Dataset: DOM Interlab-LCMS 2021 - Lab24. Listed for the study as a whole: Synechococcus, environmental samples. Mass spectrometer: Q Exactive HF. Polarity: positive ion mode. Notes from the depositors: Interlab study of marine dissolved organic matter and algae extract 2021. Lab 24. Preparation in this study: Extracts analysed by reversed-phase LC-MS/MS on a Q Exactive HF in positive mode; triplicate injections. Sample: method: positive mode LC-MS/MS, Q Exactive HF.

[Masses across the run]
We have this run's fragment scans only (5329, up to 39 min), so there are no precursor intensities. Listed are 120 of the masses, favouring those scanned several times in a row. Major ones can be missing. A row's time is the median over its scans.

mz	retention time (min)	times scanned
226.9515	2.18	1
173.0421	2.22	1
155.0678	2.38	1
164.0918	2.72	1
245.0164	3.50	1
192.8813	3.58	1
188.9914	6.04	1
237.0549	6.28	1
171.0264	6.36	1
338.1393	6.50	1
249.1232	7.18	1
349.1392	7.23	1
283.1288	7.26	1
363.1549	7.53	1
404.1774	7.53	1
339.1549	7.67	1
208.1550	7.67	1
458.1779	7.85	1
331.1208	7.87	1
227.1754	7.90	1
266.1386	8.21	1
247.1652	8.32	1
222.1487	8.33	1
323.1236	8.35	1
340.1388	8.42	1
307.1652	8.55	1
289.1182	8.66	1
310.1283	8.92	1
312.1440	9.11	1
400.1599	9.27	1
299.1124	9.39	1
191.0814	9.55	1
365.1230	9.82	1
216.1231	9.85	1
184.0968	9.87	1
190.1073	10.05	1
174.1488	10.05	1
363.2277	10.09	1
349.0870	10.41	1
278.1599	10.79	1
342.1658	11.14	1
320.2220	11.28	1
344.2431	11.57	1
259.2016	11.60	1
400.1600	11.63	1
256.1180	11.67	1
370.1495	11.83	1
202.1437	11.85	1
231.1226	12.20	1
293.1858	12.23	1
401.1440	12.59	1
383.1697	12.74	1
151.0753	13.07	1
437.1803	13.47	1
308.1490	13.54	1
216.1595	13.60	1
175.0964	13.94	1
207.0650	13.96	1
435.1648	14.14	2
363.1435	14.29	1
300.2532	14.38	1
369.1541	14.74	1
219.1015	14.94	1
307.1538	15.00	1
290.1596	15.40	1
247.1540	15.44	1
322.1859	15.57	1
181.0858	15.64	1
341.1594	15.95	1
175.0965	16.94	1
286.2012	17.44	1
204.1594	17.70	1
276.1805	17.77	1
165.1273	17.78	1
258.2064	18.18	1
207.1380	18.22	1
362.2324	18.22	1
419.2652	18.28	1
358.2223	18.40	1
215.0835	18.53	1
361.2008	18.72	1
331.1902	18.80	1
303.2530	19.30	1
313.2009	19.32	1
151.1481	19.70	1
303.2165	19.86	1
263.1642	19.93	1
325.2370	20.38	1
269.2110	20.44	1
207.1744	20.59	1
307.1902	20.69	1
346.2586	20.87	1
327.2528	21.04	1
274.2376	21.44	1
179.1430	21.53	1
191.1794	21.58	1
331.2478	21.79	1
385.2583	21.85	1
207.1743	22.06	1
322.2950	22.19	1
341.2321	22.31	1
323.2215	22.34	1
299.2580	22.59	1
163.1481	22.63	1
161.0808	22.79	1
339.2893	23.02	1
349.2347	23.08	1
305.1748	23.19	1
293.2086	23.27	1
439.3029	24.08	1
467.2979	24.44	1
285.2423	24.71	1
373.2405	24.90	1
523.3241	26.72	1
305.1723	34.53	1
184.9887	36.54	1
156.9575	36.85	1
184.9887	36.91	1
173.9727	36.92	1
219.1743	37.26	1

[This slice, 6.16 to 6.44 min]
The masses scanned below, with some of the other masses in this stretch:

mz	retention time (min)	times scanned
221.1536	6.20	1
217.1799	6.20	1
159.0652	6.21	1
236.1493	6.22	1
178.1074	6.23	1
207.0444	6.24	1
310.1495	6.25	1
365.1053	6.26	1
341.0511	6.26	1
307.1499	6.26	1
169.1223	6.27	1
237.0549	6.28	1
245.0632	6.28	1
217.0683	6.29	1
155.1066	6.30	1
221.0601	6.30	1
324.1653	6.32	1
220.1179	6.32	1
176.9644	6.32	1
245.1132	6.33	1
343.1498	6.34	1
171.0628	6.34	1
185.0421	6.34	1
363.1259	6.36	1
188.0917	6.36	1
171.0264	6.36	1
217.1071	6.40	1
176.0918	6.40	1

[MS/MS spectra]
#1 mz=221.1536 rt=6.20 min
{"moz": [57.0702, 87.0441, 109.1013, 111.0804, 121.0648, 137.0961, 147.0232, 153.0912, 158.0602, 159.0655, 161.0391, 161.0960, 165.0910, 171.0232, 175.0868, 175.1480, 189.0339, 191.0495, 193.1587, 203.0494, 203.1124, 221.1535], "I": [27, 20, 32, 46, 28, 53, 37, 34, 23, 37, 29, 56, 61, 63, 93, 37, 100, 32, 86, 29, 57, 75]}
Ion C14H21O2+, likely [M+H]+ of C14H20O2; structure open.

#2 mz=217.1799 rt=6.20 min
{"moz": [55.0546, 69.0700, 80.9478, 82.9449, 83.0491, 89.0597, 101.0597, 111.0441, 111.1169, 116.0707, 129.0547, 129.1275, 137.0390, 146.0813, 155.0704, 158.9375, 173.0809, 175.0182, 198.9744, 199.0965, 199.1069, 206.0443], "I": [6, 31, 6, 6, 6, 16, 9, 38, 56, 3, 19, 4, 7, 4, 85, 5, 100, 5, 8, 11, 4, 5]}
Ion C12H25O3+, likely [M+H]+ of C12H24O3; structure open.

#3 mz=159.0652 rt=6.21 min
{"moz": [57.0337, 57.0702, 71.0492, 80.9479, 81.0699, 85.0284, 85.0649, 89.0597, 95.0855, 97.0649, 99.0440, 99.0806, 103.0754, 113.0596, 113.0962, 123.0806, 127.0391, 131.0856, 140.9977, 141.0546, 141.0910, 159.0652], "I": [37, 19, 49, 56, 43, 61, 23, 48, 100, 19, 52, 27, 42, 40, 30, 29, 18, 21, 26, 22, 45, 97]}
Ion C7H11O4+, likely [M+H]+ of C7H10O4; structure open. Estimated probability 0.90.
Peak formulas, by exact mass: 159.0652 C7H11O4+ (precursor) | 141.0546 C7H9O3+ (loss of H2O) | 127.0391 C6H7O3+ (loss of CH4O) | 113.0596 C6H9O2+ (loss of CH2O2) | 103.0754 C5H11O2+ (loss of C2O2) | 99.0440 C5H7O2+ (loss of C2H4O2) | 97.0649 C6H9O+ (loss of CH2O3) | 89.0597 C4H9O2+ (loss of C3H2O2) | 85.0649 C5H9O+ (loss of C2H2O3) | 85.0284 C4H5O2+ (loss of C3H6O2) | 81.0699 C6H9+ (loss of CH2O4) | 71.0492 C4H7O+ (loss of C3H4O3) | 57.0702 C4H9+ | 57.0337 C3H5O+

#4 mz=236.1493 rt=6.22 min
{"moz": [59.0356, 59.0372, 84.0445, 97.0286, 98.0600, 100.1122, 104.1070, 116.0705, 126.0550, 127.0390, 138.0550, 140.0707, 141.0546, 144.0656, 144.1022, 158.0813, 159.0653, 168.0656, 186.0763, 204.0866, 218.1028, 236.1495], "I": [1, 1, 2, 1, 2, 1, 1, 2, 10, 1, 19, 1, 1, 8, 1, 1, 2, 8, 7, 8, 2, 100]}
By mass alone: 144.1022 C7H14NO2+, 116.0705 C5H10NO2+, 104.1070 C5H14NO+, 100.1122 C6H14N+.

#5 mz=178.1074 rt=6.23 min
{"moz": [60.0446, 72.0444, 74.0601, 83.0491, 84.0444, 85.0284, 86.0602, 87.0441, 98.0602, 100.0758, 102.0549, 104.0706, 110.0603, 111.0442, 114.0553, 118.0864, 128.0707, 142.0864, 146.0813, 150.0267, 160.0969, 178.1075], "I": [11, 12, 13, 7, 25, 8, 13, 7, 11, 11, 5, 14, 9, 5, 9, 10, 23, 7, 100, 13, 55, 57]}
Ion C7H16NO4+, likely [M+H]+ of C7H15NO4; structure open. Estimated probability 0.95.
Peak formulas, by exact mass: 178.1075 C7H16NO4+ (precursor) | 160.0969 C7H14NO3+ (loss of H2O) | 146.0813 C6H12NO3+ (loss of CH4O) | 142.0864 C7H12NO2+ (loss of 2 H2O) | 128.0707 C6H10NO2+ | 118.0864 C5H12NO2+ (loss of C2H4O2) | 114.0553 C5H8NO2+ | 111.0442 C6H7O2+ | 110.0603 C6H8NO+ | 104.0706 C4H10NO2+ (loss of C3H6O2) | 102.0549 C4H8NO2+ (loss of C3H8O2) | 100.0758 C5H10NO+ (loss of C2H6O3) | 98.0602 C5H8NO+ | 87.0441 C4H7O2+ (loss of C3H9NO2) | 86.0602 C4H8NO+ (loss of C3H8O3) | 85.0284 C4H5O2+ | 84.0444 C4H6NO+ | 83.0491 C5H7O+ | 74.0601 C3H8NO+ | 72.0444 C3H6NO+ | 60.0446 C2H6NO+

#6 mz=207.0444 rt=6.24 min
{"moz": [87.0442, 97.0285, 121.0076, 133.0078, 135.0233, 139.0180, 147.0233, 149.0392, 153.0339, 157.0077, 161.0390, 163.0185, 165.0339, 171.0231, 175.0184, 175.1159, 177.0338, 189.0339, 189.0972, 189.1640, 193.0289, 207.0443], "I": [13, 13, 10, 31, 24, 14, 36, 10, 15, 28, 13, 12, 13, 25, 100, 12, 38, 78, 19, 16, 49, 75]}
Neutral losses: H2O to 189.0339, CH2O to 177.0338, CH4O to 175.0184, C2H4O2 to 147.0233. By mass alone: 97.0285 C5H5O2+, 87.0442 C4H7O2+.

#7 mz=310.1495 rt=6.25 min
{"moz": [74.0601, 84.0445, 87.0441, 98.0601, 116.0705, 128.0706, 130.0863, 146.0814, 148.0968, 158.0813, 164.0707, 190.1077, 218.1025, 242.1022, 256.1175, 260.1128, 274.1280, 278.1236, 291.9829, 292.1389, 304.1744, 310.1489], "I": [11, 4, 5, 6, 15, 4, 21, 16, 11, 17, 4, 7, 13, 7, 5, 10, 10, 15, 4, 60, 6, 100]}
Ion C12H24NO8+, likely [M+H]+ of C12H23NO8; structure open. Estimated probability 0.95.
Peak formulas, by exact mass: 310.1489 C12H24NO8+ (precursor) | 292.1389 C12H22NO7+ (loss of H2O) | 278.1236 C11H20NO7+ (loss of CH4O) | 274.1280 C12H20NO6+ (loss of 2 H2O) | 260.1128 C11H18NO6+ | 256.1175 C12H18NO5+ (loss of 3 H2O) | 242.1022 C11H16NO5+ | 218.1025 C9H16NO5+ (loss of C3H8O3) | 190.1077 C8H16NO4+ | 164.0707 C9H10NO2+ | 158.0813 C7H12NO3+ | 148.0968 C6H14NO3+ | 146.0814 C6H12NO3+ | 130.0863 C6H12NO2+ | 128.0706 C6H10NO2+ | 116.0705 C5H10NO2+ | 98.0601 C5H8NO+ | 87.0441 C4H7O2+ | 84.0445 C4H6NO+ | 74.0601 C3H8NO+

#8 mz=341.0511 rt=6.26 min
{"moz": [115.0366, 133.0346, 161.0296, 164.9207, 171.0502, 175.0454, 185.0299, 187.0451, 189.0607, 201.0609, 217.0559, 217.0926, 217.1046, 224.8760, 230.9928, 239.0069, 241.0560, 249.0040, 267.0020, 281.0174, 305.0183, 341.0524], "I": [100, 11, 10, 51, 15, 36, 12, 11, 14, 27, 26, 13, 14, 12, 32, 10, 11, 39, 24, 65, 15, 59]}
Best ion formula, uncertain: C9H18NaO10S+. Estimated probability 0.53.
Peak formulas, by exact mass: 341.0524 C9H18NaO10S+ (precursor) | 249.0040 C6H10NaO7S+ (loss of C3H8O3) | 241.0560 C7H13O9+ (loss of C2H5NaOS) | 217.1046 C8H18NaO5+ | 217.0559 C5H13O9+ | 201.0609 C5H13O8+ | 187.0451 C4H11O8+ | 185.0299 C4H9O8+ | 171.0502 C4H11O7+ | 115.0366 C3H8NaO3+

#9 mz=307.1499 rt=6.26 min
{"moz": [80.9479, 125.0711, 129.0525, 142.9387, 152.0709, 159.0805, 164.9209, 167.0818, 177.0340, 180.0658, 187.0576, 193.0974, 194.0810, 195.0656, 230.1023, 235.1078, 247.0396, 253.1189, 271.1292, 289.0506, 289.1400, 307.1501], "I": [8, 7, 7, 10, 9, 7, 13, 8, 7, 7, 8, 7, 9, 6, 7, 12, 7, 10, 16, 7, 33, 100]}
Ion C12H23N2O7+, likely [M+H]+ of C12H22N2O7; structure open. Estimated probability 0.71.
Peak formulas, by exact mass: 307.1501 C12H23N2O7+ (precursor) | 289.1400 C12H21N2O6+ (loss of H2O) | 271.1292 C12H19N2O5+ (loss of 2 H2O) | 253.1189 C12H17N2O4+ (loss of 3 H2O) | 235.1078 C12H15N2O3+ | 230.1023 C10H16NO5+ (loss of C2H7NO2) | 195.0656 C10H11O4+ | 194.0810 C10H12NO3+ | 193.0974 C10H13N2O2+ | 180.0658 C9H10NO3+ | 167.0818 C8H11N2O2+ | 159.0805 C11H11O+ | 152.0709 C8H10NO2+ | 125.0711 C6H9N2O+
Ranked candidates for C12H22N2O7 [M+H]+: CC(=O)NC1C(O)CC(O)(C(C)=O)OC1C(O)C(O)CN: 10% | other: 90%

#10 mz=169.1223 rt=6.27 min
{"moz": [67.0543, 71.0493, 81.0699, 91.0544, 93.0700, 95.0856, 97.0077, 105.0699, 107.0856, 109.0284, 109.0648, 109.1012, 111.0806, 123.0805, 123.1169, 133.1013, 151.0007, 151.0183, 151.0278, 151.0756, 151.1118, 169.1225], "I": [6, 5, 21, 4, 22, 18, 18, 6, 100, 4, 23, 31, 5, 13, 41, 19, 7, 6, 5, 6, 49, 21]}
Ion C10H17O2+, likely [M+H]+ of C10H16O2; structure open. Estimated probability 0.96.
Peak formulas, by exact mass: 169.1225 C10H17O2+ (precursor) | 151.1118 C10H15O+ (loss of H2O) | 133.1013 C10H13+ (loss of 2 H2O) | 123.1169 C9H15+ (loss of CH2O2) | 123.0805 C8H11O+ (loss of C2H6O) | 111.0806 C7H11O+ (loss of C3H6O) | 109.1012 C8H13+ (loss of C2H4O2) | 109.0648 C7H9O+ (loss of C3H8O) | 107.0856 C8H11+ (loss of C2H6O2) | 105.0699 C8H9+ | 95.0856 C7H11+ (loss of C3H6O2) | 93.0700 C7H9+ (loss of C3H8O2) | 91.0544 C7H7+ | 81.0699 C6H9+ (loss of C4H8O2) | 71.0493 C4H7O+ (loss of C6H10O) | 67.0543 C5H7+

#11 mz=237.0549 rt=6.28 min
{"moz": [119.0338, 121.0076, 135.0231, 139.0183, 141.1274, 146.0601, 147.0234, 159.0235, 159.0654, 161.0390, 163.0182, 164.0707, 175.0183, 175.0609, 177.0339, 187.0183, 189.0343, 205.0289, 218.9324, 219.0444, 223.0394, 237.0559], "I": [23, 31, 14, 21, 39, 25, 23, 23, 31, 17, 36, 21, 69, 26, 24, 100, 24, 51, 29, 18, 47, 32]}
Likely metal adduct ion. Estimated probability 0.55.

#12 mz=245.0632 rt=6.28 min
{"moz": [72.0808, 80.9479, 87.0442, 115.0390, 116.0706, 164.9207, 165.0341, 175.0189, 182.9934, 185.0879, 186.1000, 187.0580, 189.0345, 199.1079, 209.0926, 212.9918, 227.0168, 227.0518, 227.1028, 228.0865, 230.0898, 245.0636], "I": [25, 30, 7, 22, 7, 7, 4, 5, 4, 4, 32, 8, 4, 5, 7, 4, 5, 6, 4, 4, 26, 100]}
Neutral losses: H2O to 227.0518. By mass alone: 115.0390 C5H7O3+, 87.0442 C4H7O2+.

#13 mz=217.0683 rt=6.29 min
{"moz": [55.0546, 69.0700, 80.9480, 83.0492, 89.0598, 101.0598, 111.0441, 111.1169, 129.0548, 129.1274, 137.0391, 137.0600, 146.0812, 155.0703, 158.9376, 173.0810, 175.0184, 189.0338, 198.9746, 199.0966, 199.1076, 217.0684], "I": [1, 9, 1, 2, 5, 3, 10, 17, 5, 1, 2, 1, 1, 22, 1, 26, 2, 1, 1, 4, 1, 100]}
Best ion formula, uncertain: C7H14NaO6+. Another ion of the same compound would help confirm this.

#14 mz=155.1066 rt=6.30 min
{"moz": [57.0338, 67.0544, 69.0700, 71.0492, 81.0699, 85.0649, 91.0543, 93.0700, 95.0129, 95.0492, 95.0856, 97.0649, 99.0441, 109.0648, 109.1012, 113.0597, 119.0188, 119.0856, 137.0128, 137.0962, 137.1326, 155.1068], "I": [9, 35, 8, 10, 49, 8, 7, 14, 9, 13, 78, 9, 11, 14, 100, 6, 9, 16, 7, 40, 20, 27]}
Ion C9H15O2+, likely [M+H]+ of C9H14O2; structure open. Estimated probability 0.82.
Peak formulas, by exact mass: 155.1068 C9H15O2+ (precursor) | 137.0962 C9H13O+ (loss of H2O) | 119.0856 C9H11+ (loss of 2 H2O) | 113.0597 C6H9O2+ (loss of C3H6) | 109.1012 C8H13+ (loss of CH2O2) | 109.0648 C7H9O+ (loss of C2H6O) | 99.0441 C5H7O2+ (loss of C4H8) | 97.0649 C6H9O+ (loss of C3H6O) | 95.0856 C7H11+ (loss of C2H4O2) | 95.0492 C6H7O+ (loss of C3H8O) | 93.0700 C7H9+ (loss of C2H6O2) | 91.0543 C7H7+ | 85.0649 C5H9O+ (loss of C4H6O) | 81.0699 C6H9+ (loss of C3H6O2) | 71.0492 C4H7O+ (loss of C5H8O) | 69.0700 C5H9+ (loss of C4H6O2) | 67.0544 C5H7+ (loss of C4H8O2) | 57.0338 C3H5O+ (loss of C6H10O)
Ranked candidates for C9H14O2 [M+H]+: 5-pent-1-enyloxolan-2-one, CCCC=CC1CCC(=O)O1: 18% | other: 82%

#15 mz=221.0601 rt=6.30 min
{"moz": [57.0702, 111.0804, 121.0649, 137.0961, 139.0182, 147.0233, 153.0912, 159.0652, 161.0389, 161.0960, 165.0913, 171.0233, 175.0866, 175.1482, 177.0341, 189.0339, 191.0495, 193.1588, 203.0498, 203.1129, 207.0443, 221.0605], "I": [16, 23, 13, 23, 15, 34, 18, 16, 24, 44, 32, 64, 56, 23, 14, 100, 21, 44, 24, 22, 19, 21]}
Likely metal adduct ion. Estimated probability 0.60.

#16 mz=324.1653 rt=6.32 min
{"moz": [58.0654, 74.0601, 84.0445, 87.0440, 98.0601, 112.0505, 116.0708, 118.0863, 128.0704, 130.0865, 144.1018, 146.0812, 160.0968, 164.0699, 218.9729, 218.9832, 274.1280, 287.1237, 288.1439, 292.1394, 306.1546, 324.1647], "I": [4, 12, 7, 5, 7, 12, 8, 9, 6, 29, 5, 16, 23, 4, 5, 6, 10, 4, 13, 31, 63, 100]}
Ion C13H26NO8+, likely [M+H]+ of C13H25NO8; structure open. Estimated probability 0.93. Likely class: Organooxygen compounds.
Peak formulas, by exact mass: 324.1647 C13H26NO8+ (precursor) | 306.1546 C13H24NO7+ (loss of H2O) | 292.1394 C12H22NO7+ (loss of CH4O) | 288.1439 C13H22NO6+ (loss of 2 H2O) | 274.1280 C12H20NO6+ | 164.0699 C9H10NO2+ | 160.0968 C7H14NO3+ | 146.0812 C6H12NO3+ | 144.1018 C7H14NO2+ | 130.0865 C6H12NO2+ | 128.0704 C6H10NO2+ | 118.0863 C5H12NO2+ | 116.0708 C5H10NO2+ | 98.0601 C5H8NO+ | 87.0440 C4H7O2+ | 84.0445 C4H6NO+ | 74.0601 C3H8NO+ | 58.0654 C3H8N+

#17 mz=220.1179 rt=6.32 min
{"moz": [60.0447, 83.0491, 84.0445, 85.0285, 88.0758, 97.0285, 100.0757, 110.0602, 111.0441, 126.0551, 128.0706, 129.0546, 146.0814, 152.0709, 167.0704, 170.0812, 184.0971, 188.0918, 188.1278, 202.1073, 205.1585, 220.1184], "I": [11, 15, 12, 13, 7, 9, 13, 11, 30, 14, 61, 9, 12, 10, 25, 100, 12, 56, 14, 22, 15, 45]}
Ion C9H18NO5+, likely [M+H]+ of C9H17NO5; structure open. Estimated probability 0.99.
Peak formulas, by exact mass: 220.1184 C9H18NO5+ (precursor) | 202.1073 C9H16NO4+ (loss of H2O) | 188.0918 C8H14NO4+ (loss of CH4O) | 184.0971 C9H14NO3+ (loss of 2 H2O) | 170.0812 C8H12NO3+ | 167.0704 C9H11O3+ (loss of 2 H2O + NH3) | 152.0709 C8H10NO2+ | 146.0814 C6H12NO3+ (loss of C3H6O2) | 129.0546 C6H9O3+ (loss of C3H9NO2) | 128.0706 C6H10NO2+ (loss of C3H8O3) | 126.0551 C6H8NO2+ | 111.0441 C6H7O2+ | 110.0602 C6H8NO+ | 100.0757 C5H10NO+ | 97.0285 C5H5O2+ | 88.0758 C4H10NO+ | 85.0285 C4H5O2+ | 84.0445 C4H6NO+ | 83.0491 C5H7O+ | 60.0447 C2H6NO+

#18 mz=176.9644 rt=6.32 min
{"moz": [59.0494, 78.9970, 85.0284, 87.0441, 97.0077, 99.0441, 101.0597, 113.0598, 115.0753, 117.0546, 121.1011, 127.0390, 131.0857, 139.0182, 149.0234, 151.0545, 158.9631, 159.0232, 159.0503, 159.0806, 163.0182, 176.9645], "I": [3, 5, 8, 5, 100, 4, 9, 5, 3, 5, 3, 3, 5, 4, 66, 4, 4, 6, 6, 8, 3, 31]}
Neutral losses: SO3 to 97.0077.

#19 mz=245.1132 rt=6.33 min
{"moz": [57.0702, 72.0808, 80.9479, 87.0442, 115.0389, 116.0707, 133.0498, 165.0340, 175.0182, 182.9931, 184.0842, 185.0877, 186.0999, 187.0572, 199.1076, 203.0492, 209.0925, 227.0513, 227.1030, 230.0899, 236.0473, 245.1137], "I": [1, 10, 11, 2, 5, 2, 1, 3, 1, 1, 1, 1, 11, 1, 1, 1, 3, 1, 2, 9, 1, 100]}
[M+H]+ of C10H16N2O5; best candidate, uncertain: palythine, COC1C(=N)CC(O)(CO)CC1=NCC(=O)O. Estimated probability 0.67.
Peak formulas, by exact mass: 245.1137 C10H17N2O5+ (precursor) | 230.0899 C9H14N2O5+• | 227.1030 C10H15N2O4+ (loss of H2O) | 209.0925 C10H13N2O3+ (loss of 2 H2O) | 199.1076 C9H15N2O3+ (loss of CH2O2) | 133.0498 C5H9O4+ | 116.0707 C5H10NO2+ | 115.0389 C5H7O3+ | 87.0442 C4H7O2+ | 72.0808 C4H10N+ | 57.0702 C4H9+
Ranked candidates for C10H16N2O5 [M+H]+: palythine, COC1C(=N)CC(O)(CO)CC1=NCC(=O)O: 67% | other: 33%

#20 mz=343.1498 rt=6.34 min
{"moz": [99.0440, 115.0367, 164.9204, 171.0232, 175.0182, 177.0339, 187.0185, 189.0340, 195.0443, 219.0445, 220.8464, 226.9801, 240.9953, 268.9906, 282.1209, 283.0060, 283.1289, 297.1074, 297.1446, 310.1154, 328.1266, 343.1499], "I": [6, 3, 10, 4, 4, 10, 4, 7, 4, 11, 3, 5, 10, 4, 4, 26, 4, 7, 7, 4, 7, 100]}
Best ion formula, uncertain: C15H23N2O7+. This spectrum alone may not be enough to confirm it.

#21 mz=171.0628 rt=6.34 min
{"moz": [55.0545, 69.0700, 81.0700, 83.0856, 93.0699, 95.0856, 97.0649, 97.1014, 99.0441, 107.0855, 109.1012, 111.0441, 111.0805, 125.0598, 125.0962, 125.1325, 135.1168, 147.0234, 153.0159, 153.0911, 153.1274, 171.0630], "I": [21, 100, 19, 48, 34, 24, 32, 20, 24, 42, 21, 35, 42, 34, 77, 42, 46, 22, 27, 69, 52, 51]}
Ion C6H12NaO4+, likely [M+Na]+ of C6H12O4; structure open.

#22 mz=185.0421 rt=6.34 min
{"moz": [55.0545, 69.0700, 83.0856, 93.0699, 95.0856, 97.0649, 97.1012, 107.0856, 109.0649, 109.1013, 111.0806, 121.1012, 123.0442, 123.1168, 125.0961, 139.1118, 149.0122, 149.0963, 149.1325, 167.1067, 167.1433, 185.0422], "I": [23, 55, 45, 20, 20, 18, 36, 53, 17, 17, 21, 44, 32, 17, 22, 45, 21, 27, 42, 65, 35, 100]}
Ion formula C6H10NaO5+; adduct and structure open.

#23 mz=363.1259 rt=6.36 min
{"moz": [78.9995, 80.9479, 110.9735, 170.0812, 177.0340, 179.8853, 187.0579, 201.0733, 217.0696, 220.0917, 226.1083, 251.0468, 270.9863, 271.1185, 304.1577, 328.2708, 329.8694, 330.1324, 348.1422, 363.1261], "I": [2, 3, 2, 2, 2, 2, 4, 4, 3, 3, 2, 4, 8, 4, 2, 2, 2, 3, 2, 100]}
Best ion formula, uncertain: C13H24NaO10+. A better scan would help confirm this.

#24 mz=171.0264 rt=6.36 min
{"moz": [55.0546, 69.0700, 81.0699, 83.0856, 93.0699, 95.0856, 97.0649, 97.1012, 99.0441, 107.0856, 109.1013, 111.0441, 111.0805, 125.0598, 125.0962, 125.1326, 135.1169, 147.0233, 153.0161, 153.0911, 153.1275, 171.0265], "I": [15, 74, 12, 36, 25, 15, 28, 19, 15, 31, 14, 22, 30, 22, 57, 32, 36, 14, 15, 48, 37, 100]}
Ion C5H8NaO5+, likely [M+Na]+ of C5H8O5; structure open. Much of the strong signal is not assigned to this ion.

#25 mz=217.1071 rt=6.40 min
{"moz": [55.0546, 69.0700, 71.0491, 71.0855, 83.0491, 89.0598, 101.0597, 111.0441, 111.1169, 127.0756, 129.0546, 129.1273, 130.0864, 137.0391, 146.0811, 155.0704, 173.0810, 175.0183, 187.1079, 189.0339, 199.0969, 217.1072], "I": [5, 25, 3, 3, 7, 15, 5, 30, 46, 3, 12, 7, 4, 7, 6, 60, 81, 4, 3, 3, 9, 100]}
Ion C10H17O5+, likely [M+H]+ of C10H16O5; structure open. Estimated probability 0.80.
Peak formulas, by exact mass: 217.1072 C10H17O5+ (precursor) | 199.0969 C10H15O4+ (loss of H2O) | 173.0810 C8H13O4+ (loss of C2H4O) | 155.0704 C8H11O3+ (loss of C2H6O2) | 129.1273 C8H17O+ (loss of C2O4) | 129.0546 C6H9O3+ (loss of C4H8O2) | 111.1169 C8H15+ | 111.0441 C6H7O2+ | 101.0597 C5H9O2+ | 89.0598 C4H9O2+ | 83.0491 C5H7O+ | 69.0700 C5H9+ | 55.0546 C4H7+
Ranked candidates: Lactone G (AA-DEG), O=C1CCCCC(=O)OCCOCCO1 as [M+H]+: 48% | bis(2-hydroxyethyl) hexanedioate, O=C(CCCCC(=O)OCCO)OCCO as [M+H-H2O]+: 8% | other: 44%

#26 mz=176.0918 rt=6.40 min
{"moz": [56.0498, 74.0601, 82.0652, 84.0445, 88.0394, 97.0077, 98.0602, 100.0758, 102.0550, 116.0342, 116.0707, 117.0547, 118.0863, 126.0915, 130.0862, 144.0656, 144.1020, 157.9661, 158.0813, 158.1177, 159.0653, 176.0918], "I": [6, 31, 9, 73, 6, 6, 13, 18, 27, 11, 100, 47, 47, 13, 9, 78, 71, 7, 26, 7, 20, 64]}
Ion C7H14NO4+, likely [M+H]+ of C7H13NO4; structure open. Estimated probability 0.94.
Peak formulas, by exact mass: 176.0918 C7H14NO4+ (precursor) | 159.0653 C7H11O4+ (loss of NH3) | 158.0813 C7H12NO3+ (loss of H2O) | 144.0656 C6H10NO3+ (loss of CH4O) | 130.0862 C6H12NO2+ (loss of CH2O2) | 118.0863 C5H12NO2+ (loss of C2H2O2) | 117.0547 C5H9O3+ (loss of C2H5NO) | 116.0707 C5H10NO2+ (loss of C2H4O2) | 116.0342 C4H6NO3+ (loss of C3H8O) | 102.0550 C4H8NO2+ (loss of C3H6O2) | 100.0758 C5H10NO+ (loss of C2H4O3) | 98.0602 C5H8NO+ (loss of C2H6O3) | 88.0394 C3H6NO2+ (loss of C4H8O2) | 84.0445 C4H6NO+ (loss of C3H8O3) | 82.0652 C5H8N+ (loss of C2H6O4) | 74.0601 C3H8NO+ | 56.0498 C3H6N+

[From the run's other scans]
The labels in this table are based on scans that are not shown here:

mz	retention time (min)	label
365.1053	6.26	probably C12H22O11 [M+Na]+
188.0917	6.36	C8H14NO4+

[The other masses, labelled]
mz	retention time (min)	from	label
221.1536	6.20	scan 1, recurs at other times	probably C14H20O2 [M+H]+ (perhaps background, or a peak's tail)
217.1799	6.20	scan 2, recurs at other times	probably C12H24O3 [M+H]+ (perhaps background, or a peak's tail)
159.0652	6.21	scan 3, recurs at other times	probably C7H10O4 [M+H]+ (perhaps background, or a peak's tail)
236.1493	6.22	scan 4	unknown
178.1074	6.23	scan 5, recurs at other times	probably C7H15NO4 [M+H]+ (perhaps background, or a peak's tail)
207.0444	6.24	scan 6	unknown
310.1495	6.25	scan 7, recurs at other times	probably C12H23NO8 [M+H]+ (perhaps background, or a peak's tail)
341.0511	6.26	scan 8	tentatively C9H18NaO10S+
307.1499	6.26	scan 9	probably C12H22N2O7 [M+H]+
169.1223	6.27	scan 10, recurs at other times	probably C10H16O2 [M+H]+ (perhaps background, or a peak's tail)
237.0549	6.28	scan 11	probably a metal adduct ion
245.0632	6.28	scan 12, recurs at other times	unknown (perhaps background, or a peak's tail)
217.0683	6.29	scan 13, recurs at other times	tentatively C7H14NaO6+ (perhaps background, or a peak's tail)
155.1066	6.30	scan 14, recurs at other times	probably C9H14O2 [M+H]+ (perhaps background, or a peak's tail)
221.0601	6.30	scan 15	probably a metal adduct ion
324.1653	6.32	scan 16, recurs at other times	probably C13H25NO8 [M+H]+ (perhaps background, or a peak's tail)
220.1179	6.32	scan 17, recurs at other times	probably C9H17NO5 [M+H]+ (perhaps background, or a peak's tail)
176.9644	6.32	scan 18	unknown
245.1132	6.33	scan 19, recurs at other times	tentatively palythine, C10H16N2O5 [M+H]+ (perhaps background, or a peak's tail)
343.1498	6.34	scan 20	tentatively C15H23N2O7+
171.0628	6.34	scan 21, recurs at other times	probably C6H12O4 [M+Na]+ (perhaps background, or a peak's tail)
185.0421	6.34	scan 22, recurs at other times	probably C6H10NaO5+ (perhaps background, or a peak's tail)
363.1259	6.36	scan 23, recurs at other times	tentatively C13H24NaO10+ (perhaps background, or a peak's tail)
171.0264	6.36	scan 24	probably C5H8O5 [M+Na]+ (the spectrum may be mixed)
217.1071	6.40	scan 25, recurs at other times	probably C10H16O5 [M+H]+ (perhaps background, or a peak's tail)
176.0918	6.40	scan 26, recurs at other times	probably C7H13NO4 [M+H]+ (perhaps background, or a peak's tail)